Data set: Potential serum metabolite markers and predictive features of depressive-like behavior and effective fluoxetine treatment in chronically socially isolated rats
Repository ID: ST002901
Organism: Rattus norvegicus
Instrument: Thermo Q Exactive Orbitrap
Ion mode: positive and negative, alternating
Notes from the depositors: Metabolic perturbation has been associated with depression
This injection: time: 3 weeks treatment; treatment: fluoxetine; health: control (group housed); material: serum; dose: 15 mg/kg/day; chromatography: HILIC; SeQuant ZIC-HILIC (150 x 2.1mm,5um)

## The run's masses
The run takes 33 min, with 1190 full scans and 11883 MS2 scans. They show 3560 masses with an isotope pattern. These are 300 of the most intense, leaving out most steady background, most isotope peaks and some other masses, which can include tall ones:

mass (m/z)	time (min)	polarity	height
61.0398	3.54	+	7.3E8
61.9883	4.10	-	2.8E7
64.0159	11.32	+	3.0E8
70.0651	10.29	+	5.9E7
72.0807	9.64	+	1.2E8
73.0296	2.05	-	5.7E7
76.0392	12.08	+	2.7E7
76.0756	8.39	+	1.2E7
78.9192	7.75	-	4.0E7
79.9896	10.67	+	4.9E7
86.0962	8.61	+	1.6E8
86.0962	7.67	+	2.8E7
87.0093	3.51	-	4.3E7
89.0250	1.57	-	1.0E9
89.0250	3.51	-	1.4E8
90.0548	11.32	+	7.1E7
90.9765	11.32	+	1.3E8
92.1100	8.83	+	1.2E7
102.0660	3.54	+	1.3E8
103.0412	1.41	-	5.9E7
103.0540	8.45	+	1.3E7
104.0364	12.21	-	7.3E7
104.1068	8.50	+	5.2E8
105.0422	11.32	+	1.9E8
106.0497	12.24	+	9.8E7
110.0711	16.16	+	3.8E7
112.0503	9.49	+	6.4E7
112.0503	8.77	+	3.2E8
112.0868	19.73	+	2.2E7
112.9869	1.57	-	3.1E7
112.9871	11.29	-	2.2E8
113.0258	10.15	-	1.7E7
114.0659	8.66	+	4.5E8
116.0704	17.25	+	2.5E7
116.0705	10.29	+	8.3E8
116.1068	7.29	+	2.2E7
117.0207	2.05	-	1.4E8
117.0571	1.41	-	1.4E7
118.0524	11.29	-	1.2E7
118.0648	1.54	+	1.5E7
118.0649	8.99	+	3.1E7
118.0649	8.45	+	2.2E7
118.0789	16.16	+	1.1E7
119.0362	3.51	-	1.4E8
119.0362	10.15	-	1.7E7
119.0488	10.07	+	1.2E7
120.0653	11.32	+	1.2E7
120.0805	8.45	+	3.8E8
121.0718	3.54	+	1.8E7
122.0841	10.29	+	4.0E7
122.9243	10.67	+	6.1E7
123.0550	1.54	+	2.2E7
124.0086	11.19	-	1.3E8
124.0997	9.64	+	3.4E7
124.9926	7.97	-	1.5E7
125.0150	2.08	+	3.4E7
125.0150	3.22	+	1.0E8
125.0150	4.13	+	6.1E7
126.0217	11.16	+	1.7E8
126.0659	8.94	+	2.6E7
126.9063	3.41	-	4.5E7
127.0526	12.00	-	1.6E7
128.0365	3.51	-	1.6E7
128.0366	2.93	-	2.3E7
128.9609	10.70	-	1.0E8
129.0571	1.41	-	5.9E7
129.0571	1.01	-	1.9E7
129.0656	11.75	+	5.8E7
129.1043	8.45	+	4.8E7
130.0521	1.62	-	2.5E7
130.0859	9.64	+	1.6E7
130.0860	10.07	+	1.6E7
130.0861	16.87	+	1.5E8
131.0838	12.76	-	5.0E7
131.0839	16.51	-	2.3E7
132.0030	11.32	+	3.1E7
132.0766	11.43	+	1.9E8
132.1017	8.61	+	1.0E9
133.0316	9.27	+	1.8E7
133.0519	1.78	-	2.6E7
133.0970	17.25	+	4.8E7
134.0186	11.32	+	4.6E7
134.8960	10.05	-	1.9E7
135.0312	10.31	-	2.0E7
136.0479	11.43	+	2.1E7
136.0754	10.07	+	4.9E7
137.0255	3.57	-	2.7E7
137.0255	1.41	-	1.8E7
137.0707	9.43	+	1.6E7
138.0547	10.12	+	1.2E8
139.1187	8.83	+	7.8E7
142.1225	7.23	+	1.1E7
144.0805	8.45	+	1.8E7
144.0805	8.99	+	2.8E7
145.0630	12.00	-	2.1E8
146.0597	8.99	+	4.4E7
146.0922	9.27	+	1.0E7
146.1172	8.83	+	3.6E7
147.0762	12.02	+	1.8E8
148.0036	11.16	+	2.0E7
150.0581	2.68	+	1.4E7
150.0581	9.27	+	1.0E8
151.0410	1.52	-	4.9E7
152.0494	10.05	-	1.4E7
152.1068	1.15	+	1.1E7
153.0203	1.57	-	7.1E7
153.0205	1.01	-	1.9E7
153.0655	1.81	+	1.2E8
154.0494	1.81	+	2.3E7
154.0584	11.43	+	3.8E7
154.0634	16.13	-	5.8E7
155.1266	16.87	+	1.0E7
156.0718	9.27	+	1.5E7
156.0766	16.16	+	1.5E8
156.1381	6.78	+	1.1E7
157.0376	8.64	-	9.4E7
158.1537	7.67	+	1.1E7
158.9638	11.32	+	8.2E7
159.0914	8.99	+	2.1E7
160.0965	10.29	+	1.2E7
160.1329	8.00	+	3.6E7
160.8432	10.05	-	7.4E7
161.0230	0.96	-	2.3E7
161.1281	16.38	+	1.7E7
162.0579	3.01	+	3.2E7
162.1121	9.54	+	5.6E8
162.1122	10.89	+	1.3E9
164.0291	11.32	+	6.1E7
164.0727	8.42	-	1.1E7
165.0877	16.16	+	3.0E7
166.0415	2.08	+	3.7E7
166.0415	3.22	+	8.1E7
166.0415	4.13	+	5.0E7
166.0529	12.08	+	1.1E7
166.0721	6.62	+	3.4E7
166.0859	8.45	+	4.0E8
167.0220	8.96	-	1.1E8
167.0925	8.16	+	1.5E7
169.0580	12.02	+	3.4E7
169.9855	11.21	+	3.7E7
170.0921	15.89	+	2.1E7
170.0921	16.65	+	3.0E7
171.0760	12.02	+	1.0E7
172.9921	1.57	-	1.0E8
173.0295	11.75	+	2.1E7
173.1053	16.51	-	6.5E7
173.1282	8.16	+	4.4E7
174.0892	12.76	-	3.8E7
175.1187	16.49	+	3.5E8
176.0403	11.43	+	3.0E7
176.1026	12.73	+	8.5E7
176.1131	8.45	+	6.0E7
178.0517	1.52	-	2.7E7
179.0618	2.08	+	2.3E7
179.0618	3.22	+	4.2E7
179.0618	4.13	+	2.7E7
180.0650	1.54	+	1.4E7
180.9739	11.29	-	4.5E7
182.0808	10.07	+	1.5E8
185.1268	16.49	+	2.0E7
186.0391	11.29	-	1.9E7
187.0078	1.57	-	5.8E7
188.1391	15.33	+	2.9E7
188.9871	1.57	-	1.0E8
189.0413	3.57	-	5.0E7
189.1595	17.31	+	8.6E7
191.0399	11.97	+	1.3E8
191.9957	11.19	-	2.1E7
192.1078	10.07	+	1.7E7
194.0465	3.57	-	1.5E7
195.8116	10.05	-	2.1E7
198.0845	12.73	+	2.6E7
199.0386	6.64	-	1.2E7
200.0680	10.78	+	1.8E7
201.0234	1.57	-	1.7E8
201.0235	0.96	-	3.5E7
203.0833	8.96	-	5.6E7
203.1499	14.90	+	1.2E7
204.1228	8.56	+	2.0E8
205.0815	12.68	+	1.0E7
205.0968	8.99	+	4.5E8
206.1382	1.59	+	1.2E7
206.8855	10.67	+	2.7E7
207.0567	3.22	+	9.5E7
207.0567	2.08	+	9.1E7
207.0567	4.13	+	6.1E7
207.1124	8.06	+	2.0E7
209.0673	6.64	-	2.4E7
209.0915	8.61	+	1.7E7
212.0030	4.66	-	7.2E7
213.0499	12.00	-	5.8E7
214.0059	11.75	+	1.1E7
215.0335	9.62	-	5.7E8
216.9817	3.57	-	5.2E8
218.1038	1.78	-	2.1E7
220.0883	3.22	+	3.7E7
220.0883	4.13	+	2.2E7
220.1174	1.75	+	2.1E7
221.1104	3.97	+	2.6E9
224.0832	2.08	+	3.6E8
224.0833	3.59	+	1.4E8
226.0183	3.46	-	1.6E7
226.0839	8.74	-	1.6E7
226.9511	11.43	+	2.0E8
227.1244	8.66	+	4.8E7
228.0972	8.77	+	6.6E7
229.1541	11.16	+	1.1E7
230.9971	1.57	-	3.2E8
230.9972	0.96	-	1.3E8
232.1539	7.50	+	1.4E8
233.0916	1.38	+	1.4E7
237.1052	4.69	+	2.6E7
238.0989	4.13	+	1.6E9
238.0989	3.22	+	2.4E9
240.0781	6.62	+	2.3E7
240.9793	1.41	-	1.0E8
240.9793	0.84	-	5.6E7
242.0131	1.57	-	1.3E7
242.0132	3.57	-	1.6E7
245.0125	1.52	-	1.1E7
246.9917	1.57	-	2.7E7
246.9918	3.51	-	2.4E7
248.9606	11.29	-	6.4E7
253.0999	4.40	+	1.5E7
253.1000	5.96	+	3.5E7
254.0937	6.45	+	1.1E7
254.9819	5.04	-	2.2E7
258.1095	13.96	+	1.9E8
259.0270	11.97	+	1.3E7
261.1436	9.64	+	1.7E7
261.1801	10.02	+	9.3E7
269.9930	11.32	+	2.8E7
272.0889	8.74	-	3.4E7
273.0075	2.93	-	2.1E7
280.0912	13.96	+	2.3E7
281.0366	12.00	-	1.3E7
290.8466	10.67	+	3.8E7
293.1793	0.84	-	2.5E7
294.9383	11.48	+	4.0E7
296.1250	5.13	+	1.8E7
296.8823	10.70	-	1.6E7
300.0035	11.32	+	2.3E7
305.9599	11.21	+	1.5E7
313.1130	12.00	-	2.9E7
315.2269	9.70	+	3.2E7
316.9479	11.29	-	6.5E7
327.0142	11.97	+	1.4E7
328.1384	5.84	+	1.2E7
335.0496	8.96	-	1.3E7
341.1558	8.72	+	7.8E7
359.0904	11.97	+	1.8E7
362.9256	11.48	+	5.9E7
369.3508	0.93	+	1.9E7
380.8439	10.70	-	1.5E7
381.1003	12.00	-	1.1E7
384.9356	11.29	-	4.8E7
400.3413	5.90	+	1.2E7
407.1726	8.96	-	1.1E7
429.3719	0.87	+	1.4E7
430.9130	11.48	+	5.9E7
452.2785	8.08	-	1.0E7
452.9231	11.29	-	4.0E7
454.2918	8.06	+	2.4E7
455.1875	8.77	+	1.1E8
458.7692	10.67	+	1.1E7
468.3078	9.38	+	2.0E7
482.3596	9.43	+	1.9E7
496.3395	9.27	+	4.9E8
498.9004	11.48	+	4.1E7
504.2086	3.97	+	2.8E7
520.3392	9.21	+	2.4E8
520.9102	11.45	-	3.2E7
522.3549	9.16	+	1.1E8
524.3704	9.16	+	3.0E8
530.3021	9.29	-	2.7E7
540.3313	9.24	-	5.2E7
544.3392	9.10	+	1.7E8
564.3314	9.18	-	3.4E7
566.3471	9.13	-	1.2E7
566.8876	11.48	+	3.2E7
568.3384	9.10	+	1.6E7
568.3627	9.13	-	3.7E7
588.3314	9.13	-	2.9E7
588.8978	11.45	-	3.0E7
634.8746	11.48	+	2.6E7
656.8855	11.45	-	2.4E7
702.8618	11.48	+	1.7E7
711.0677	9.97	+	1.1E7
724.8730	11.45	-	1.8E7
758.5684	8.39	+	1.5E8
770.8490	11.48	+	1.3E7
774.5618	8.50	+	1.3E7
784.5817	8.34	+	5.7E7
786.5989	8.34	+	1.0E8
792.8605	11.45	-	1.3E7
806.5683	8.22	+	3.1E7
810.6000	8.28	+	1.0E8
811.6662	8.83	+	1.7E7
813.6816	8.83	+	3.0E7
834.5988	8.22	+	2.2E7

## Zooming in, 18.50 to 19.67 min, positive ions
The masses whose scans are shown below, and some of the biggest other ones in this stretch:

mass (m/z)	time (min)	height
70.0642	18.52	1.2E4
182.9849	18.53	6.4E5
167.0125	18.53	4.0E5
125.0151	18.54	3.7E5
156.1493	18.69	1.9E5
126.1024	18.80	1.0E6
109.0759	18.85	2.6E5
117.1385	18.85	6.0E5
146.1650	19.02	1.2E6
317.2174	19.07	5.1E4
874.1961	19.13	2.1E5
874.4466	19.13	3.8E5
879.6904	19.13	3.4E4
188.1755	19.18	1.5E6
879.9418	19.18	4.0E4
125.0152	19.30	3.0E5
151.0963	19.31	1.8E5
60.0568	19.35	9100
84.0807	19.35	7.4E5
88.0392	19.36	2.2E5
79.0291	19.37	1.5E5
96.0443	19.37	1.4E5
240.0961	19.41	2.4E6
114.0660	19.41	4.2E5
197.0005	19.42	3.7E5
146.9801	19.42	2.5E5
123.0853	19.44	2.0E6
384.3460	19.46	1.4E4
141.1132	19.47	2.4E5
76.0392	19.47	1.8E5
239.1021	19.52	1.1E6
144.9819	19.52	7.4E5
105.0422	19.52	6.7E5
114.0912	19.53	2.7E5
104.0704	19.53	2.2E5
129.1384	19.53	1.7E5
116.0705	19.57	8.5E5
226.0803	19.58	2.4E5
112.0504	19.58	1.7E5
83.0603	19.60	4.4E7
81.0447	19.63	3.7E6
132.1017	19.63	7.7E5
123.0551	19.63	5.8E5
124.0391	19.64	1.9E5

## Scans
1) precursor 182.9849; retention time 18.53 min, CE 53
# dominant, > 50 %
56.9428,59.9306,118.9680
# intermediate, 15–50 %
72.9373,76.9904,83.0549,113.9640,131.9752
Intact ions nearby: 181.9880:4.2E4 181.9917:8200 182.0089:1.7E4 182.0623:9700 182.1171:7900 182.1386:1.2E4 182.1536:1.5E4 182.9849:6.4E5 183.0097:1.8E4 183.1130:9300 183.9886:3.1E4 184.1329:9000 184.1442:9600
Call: Reads as inorganic or metal-containing ion. Confidence 0.80.

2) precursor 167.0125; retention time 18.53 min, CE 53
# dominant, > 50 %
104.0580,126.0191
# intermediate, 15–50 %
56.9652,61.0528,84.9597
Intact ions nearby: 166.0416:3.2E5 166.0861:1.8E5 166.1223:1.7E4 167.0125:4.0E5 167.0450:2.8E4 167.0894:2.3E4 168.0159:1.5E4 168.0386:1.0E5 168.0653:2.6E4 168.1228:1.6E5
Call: Reads as inorganic or metal-containing ion. This scan alone may not settle the call. Confidence 0.78.

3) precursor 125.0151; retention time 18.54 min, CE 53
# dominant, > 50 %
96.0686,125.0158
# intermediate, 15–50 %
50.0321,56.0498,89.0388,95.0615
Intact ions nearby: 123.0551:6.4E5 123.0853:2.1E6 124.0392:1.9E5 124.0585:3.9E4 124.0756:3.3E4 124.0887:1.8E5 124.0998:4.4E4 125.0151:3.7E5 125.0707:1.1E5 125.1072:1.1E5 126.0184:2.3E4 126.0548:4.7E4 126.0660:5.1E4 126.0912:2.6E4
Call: Precursor loses HCl to 89.0388. Composition C7H6Cl+; not identified further. This scan alone may not settle the call.

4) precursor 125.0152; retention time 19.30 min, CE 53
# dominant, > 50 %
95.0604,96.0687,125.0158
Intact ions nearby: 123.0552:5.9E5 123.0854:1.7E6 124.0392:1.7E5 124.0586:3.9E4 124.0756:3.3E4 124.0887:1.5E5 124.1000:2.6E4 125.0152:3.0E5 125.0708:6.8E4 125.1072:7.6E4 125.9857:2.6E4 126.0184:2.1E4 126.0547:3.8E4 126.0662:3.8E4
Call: Composition C7H6Cl+; not identified further. This scan alone may not settle the call.

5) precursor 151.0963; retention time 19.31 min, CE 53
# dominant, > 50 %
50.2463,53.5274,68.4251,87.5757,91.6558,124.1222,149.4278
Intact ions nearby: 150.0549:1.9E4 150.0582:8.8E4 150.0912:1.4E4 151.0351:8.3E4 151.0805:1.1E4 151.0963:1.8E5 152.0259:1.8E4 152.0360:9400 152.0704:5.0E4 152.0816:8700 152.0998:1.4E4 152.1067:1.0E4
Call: Best ion formula, uncertain: C6H15O4+. This scan alone may not settle the call. Much of the strong signal is not assigned to this ion.

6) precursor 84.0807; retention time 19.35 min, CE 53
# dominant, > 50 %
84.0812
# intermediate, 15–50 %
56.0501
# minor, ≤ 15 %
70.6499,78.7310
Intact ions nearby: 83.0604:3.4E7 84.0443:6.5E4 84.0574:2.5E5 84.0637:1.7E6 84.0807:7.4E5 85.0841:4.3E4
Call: Precursor loses C2H4 to 56.0501. Likely formula C5H9N ([M+H]+, ion C5H10N+). This scan alone may not settle the call. Confidence 0.71. The spectrum may be mixed.
Ranked candidates for C5H9N [M+H]+: 0.29 Pentanenitrile, CCCCC#N; 0.07 2-Methylbutyronitrile, CCC(C)C#N; 0.64 not listed

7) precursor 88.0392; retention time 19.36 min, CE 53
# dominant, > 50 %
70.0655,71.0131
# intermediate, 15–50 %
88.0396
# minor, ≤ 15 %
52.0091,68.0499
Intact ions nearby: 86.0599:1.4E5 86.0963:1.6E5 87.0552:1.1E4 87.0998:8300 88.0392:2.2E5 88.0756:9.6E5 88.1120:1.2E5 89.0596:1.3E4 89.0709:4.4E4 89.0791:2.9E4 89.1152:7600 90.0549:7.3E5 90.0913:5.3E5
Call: Precursor loses NH3 to 71.0131. Composition C3H6NO2+; not identified further. The spectrum may be mixed.

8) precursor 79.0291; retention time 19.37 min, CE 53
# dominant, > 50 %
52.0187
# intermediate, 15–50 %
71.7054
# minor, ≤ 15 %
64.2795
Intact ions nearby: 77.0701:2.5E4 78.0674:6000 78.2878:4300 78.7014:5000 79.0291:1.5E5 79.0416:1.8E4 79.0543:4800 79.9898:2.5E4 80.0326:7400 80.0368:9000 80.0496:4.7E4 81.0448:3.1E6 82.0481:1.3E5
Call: Precursor loses HCN to 52.0187. Likely formula C4H2N2 ([M+H]+, ion C4H3N2+). This scan alone may not settle the call. Confidence 0.88.
Ranked candidates for C4H2N2 [M+H]+: 0.38 fumaronitrile, N#CC=CC#N; 0.05 2-methylidenepropanedinitrile, C=C(C#N)C#N; 0.57 not listed

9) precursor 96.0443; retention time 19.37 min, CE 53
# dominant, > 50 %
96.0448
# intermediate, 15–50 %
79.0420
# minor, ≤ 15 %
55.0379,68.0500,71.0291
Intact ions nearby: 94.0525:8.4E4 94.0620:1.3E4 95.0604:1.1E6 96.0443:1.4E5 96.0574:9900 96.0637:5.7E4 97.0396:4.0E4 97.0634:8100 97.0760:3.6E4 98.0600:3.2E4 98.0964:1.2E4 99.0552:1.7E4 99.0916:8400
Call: Precursor loses CO to 68.0500. [M+H]+ of C5H5NO; best candidate, uncertain: Pyridine-N-oxide, [O-][n+]1ccccc1. Confidence 0.54.
Ranked candidates for C5H5NO [M+H]+: 0.54 Pyridine-N-oxide, [O-][n+]1ccccc1; 0.10 N-cyclopenta-2,4-dien-1-ylidenehydroxylamine, ON=C1C=CC=C1; 0.36 not listed

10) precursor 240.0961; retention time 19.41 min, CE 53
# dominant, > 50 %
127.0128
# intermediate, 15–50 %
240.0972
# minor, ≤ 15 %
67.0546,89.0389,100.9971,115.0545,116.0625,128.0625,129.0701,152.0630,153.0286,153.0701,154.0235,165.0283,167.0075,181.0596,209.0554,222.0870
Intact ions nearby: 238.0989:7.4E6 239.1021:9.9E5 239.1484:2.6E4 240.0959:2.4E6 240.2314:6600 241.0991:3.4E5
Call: Composition C13H17ClNO+; not identified further. The selected precursor is its M+2 isotope peak.

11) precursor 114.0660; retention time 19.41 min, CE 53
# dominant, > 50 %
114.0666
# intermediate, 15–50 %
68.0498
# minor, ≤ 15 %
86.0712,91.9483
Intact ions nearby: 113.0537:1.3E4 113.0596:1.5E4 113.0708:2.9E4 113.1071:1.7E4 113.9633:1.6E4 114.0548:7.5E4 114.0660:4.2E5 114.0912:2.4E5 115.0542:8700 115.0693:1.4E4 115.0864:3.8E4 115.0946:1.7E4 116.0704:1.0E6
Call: Precursor loses CO to 86.0712. Composition C4H8N3O+; not identified further.

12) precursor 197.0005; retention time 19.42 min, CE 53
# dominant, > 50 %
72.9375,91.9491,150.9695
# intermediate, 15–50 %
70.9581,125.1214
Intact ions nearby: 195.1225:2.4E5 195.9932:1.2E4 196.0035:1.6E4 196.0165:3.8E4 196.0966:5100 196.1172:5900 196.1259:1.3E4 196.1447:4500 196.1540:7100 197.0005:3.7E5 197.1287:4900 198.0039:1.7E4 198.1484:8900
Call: Reads as inorganic or metal-containing ion. Confidence 0.80.

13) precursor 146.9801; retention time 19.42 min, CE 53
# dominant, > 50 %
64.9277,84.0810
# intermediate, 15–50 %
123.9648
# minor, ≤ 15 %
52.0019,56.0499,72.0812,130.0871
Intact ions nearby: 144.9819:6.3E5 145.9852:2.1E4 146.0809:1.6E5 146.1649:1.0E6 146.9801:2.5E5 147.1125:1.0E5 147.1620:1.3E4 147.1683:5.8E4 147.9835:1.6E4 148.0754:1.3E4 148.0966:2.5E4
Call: No annotation.

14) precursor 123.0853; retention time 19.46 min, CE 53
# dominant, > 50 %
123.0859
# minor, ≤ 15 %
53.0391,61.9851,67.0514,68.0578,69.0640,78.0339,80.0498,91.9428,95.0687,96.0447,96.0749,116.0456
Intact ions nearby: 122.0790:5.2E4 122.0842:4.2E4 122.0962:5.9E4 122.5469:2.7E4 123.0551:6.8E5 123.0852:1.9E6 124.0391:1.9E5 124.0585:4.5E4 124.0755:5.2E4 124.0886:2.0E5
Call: Precursor loses HCN to 96.0749.

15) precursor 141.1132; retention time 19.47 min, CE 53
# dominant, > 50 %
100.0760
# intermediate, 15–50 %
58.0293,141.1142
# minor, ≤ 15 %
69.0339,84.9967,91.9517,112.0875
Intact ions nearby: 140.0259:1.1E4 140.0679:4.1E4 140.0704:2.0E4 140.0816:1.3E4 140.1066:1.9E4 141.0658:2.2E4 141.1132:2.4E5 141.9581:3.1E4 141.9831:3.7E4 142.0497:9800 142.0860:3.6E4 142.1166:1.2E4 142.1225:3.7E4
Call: Best ion formula, uncertain: C6H13N4+. Much of the strong signal is not assigned to this ion.

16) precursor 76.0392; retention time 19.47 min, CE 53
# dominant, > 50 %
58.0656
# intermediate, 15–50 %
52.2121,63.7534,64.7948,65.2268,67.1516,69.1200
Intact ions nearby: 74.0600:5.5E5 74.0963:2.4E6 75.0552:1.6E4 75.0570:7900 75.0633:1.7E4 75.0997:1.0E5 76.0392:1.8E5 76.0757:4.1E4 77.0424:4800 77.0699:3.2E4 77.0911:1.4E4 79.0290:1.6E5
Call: Best ion formula, uncertain: C2H6NO2+. This scan alone may not settle the call. Much of the strong signal is not assigned to this ion.

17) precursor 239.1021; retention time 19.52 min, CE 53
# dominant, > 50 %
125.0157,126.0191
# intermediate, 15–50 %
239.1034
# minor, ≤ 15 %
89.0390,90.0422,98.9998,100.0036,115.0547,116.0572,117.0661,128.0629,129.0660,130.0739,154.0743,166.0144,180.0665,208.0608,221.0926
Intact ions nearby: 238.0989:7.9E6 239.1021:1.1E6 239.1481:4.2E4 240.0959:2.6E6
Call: Precursor loses H2O to 221.0926. Composition C13H17ClNO+; not identified further. The selected precursor is its M+1 isotope peak.

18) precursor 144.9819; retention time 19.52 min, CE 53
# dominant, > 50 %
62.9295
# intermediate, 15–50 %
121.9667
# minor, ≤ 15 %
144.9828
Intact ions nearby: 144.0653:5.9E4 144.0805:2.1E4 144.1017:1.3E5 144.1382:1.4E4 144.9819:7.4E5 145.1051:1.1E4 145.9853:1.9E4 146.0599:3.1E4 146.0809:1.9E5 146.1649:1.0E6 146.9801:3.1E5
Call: Reads as inorganic or metal-containing ion. Confidence 0.65.

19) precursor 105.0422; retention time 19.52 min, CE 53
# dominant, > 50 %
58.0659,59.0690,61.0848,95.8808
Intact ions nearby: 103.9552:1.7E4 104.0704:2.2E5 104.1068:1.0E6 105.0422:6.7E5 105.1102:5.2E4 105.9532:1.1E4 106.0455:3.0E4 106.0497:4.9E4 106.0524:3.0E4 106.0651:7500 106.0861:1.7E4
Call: Best ion formula, uncertain: C4H6N2Na+. This ion alone may not settle the call. Much of the strong signal is not assigned to this ion.

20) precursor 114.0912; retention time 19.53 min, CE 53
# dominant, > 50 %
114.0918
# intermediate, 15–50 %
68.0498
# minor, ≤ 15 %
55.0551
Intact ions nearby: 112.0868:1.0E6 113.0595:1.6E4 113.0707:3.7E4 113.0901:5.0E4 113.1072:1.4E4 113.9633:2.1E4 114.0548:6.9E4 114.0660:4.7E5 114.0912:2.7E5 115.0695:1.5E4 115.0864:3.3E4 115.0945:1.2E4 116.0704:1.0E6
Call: Precursor loses C2H6O to 68.0498. Composition C6H12NO+; not identified further. This scan alone may not settle the call. Confidence 0.98. The spectrum may be mixed.
Ranked candidates for C6H11NO [M+H]+: 0.42 Caprolactam, OC1=NCCCCC1; 0.07 Cyclohexanone oxime, ON=C1CCCCC1; 0.51 not listed

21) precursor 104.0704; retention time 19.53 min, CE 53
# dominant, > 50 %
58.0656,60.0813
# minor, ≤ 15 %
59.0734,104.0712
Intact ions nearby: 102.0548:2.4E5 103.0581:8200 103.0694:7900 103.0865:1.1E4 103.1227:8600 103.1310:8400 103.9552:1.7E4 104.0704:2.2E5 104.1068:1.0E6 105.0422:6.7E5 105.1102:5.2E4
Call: Precursor loses CO2 to 60.0813, CH2O2 to 58.0656. Likely formula C4H9NO2 ([M+H]+, ion C4H10NO2+). Confidence 0.74. The spectrum may be mixed.

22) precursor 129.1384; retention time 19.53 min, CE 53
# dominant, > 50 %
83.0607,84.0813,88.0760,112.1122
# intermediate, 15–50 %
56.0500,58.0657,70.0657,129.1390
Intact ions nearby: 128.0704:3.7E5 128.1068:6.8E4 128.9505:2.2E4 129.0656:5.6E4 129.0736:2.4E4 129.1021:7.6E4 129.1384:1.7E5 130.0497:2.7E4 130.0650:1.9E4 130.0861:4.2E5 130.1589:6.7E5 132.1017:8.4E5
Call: Precursor loses NH3 to 112.1122, C2H7N to 84.0813, C3H9N to 70.0657. Likely formula C7H16N2 ([M+H]+, ion C7H17N2+). Confidence 0.78. The spectrum may be mixed.

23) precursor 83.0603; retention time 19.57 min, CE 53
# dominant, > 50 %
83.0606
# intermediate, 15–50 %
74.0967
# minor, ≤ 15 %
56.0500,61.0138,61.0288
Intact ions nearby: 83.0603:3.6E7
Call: Precursor loses HCN to 56.0500. Best ion formula, uncertain: C4H7N2+.

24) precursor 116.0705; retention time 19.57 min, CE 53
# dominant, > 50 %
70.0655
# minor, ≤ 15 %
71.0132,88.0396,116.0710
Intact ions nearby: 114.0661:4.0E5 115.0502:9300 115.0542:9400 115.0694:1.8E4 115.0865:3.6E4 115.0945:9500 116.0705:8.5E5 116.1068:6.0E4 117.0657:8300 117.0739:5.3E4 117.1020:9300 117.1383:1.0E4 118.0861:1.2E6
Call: Precursor loses CH2O2 to 70.0655. [M+H]+ of C5H9NO2; best candidate, uncertain: Proline, O=C(O)C1CCCN1. Confidence 0.58.
Ranked candidates for C5H9NO2 [M+H]+: 0.58 Proline, O=C(O)C1CCCN1; 0.42 not listed

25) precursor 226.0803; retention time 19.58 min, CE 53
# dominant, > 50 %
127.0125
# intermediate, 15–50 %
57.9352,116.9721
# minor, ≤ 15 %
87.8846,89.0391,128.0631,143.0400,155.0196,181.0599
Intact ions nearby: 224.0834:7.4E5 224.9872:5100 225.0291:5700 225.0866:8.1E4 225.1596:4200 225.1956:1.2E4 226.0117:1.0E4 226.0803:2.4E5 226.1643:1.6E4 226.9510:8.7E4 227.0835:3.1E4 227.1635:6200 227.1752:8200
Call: Precursor loses CH3NO to 181.0599. Composition C12H15ClNO+; not identified further. The selected precursor is its M+2 isotope peak.

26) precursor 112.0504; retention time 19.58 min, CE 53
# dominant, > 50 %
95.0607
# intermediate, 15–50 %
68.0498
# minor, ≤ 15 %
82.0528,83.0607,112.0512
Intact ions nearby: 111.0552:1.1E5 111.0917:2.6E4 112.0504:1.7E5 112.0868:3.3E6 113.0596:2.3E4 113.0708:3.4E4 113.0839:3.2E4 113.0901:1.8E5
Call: Composition C4H6N3O+; not identified further. Much of the strong signal is not assigned to this ion. The spectrum may be mixed.

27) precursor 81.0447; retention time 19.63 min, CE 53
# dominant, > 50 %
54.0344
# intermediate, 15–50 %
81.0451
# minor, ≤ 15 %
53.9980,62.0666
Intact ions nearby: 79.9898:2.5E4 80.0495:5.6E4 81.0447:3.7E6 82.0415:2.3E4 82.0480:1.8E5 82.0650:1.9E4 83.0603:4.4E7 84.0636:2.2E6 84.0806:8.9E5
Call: Precursor loses HCN to 54.0344. Likely formula C4H4N2 ([M+H]+, ion C4H5N2+). Confidence 0.88.
Ranked candidates for C4H4N2 [M+H]+: 0.29 Pyrimidine, c1cncnc1; 0.07 Pyridazine, c1ccnnc1; 0.07 Pyrazine, c1cnccn1; 0.57 not listed

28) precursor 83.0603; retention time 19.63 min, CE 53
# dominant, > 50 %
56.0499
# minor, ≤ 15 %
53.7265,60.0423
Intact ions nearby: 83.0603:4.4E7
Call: Precursor loses HCN to 56.0499. Likely formula C4H6N2 ([M+H]+, ion C4H7N2+). This scan alone may not settle the call. Confidence 0.90.
Ranked candidates for C4H6N2 [M+H]+: 0.34 Fomepizole, Cc1cn[nH]c1; 0.06 4-methylimidazole, Cc1cnc[nH]1; 0.60 not listed

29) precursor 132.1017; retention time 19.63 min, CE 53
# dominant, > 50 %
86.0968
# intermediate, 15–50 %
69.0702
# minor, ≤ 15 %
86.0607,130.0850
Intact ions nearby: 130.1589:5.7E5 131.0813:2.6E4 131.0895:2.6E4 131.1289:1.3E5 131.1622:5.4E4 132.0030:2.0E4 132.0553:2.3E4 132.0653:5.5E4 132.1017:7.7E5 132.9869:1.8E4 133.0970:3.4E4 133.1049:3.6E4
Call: Precursor loses CH2O2 to 86.0968, C2H6O to 86.0607. Likely formula C6H13NO2 ([M+H]+, ion C6H14NO2+). Confidence 0.84. Class: Carboxylic acids and derivatives.
Ranked candidates for C6H13NO2 [M+H]+: 0.11 Norleucine, CCCCC(N)C(=O)O; 0.04 Leucine, CC(C)CC(N)C(=O)O; 0.03 Isoleucine, CCC(C)C(N)C(=O)O; 0.82 not listed

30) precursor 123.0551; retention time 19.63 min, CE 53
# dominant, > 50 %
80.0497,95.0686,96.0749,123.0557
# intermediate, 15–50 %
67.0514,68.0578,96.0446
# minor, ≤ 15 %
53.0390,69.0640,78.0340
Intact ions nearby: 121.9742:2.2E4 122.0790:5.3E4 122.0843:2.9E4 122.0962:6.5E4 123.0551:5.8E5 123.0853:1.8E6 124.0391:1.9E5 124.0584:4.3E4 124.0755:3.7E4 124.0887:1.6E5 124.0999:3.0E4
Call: Precursor loses HCN to 96.0446, HNCO to 80.0497. Composition C6H7N2O+; not identified further. The spectrum may be mixed.

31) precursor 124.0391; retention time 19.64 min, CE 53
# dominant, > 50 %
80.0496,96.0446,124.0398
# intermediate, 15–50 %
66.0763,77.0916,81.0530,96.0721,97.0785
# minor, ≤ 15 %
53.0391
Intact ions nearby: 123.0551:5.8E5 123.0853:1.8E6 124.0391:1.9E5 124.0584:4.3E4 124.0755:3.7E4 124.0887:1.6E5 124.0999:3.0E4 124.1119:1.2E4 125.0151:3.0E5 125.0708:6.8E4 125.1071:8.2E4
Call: Precursor loses CO to 96.0446, CO2 to 80.0496. Likely formula C6H5NO2 ([M+H]+, ion C6H6NO2+). Confidence 0.86. Class: Pyridines and derivatives. This scan alone may not settle the call. The spectrum may be mixed.
Ranked candidates for C6H5NO2 [M+H]+: 0.44 nicotinic acid, O=C(O)c1cccnc1; 0.18 Isonicotinic acid, O=C(O)c1ccncc1; 0.38 not listed

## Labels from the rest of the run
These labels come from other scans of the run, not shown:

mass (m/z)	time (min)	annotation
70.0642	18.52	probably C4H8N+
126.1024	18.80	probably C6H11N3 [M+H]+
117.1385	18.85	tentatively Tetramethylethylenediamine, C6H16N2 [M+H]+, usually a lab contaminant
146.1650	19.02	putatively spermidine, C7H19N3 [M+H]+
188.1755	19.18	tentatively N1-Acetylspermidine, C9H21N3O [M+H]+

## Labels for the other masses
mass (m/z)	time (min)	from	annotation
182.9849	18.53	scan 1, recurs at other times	probably an inorganic or metal-containing ion (perhaps background, or a peak's tail)
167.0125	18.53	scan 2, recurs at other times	probably an inorganic or metal-containing ion (perhaps background, or a peak's tail)
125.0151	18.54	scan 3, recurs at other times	probably C7H6Cl+ (perhaps background, or a peak's tail)
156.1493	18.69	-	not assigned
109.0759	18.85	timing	probably [M+H-NH3]+ of the molecule that gives 126.1024 (C6H11N3)
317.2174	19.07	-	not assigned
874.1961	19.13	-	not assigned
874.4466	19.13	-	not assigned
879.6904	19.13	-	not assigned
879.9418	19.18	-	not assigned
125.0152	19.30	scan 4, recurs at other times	probably C7H6Cl+ (perhaps background, or a peak's tail)
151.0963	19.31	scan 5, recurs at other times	tentatively C6H15O4+ (the spectrum may be mixed) (perhaps background, or a peak's tail)
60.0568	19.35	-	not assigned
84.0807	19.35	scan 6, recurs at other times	probably C5H9N [M+H]+ (the spectrum may be mixed) (perhaps background, or a peak's tail)
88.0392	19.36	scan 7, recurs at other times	probably C3H6NO2+ (the spectrum may be mixed) (perhaps background, or a peak's tail)
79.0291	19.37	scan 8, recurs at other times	probably C4H2N2 [M+H]+ (perhaps background, or a peak's tail)
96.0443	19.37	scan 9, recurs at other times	tentatively Pyridine-N-oxide, C5H5NO [M+H]+ (perhaps background, or a peak's tail)
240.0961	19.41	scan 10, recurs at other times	perhaps an isotope peak of C13H17ClNO+ (perhaps background, or a peak's tail)
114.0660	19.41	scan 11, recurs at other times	probably C4H8N3O+ (perhaps background, or a peak's tail)
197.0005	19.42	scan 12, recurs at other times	probably an inorganic or metal-containing ion (perhaps background, or a peak's tail)
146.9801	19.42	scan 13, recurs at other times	not assigned (perhaps background, or a peak's tail)
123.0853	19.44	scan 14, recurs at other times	not assigned (perhaps background, or a peak's tail)
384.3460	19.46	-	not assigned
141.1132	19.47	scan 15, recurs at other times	tentatively C6H13N4+ (the spectrum may be mixed) (perhaps background, or a peak's tail)
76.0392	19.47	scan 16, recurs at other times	tentatively C2H6NO2+ (the spectrum may be mixed) (perhaps background, or a peak's tail)
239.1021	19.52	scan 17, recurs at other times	perhaps an isotope peak of C13H17ClNO+ (perhaps background, or a peak's tail)
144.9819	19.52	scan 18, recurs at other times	probably an inorganic or metal-containing ion (perhaps background, or a peak's tail)
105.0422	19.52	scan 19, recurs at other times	tentatively C4H6N2Na+ (the spectrum may be mixed) (perhaps background, or a peak's tail)
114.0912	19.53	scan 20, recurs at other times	probably C6H12NO+ (the spectrum may be mixed) (perhaps background, or a peak's tail)
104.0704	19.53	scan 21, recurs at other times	probably C4H9NO2 [M+H]+ (the spectrum may be mixed) (perhaps background, or a peak's tail)
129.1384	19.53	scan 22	probably C7H16N2 [M+H]+ (the spectrum may be mixed)
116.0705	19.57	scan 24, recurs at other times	tentatively Proline, C5H9NO2 [M+H]+ (perhaps background, or a peak's tail)
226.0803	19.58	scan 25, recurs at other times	perhaps an isotope peak of C12H15ClNO+ (perhaps background, or a peak's tail)
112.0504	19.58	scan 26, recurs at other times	probably C4H6N3O+ (the spectrum may be mixed) (perhaps background, or a peak's tail)
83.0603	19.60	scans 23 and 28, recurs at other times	probably C4H6N2 [M+H]+ (perhaps background, or a peak's tail)
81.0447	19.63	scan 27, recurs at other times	probably C4H4N2 [M+H]+ (perhaps background, or a peak's tail)
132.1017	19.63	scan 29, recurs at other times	probably C6H13NO2 [M+H]+ (perhaps background, or a peak's tail)
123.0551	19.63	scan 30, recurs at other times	probably C6H7N2O+ (the spectrum may be mixed) (perhaps background, or a peak's tail)
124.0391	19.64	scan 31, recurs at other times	probably C6H5NO2 [M+H]+ (the spectrum may be mixed) (perhaps background, or a peak's tail)

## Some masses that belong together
- At 18.80 min, 2 masses probably come from one molecule, C6H11N3: 126.1024 [M+H]+ and 109.0759 [M+H-NH3]+.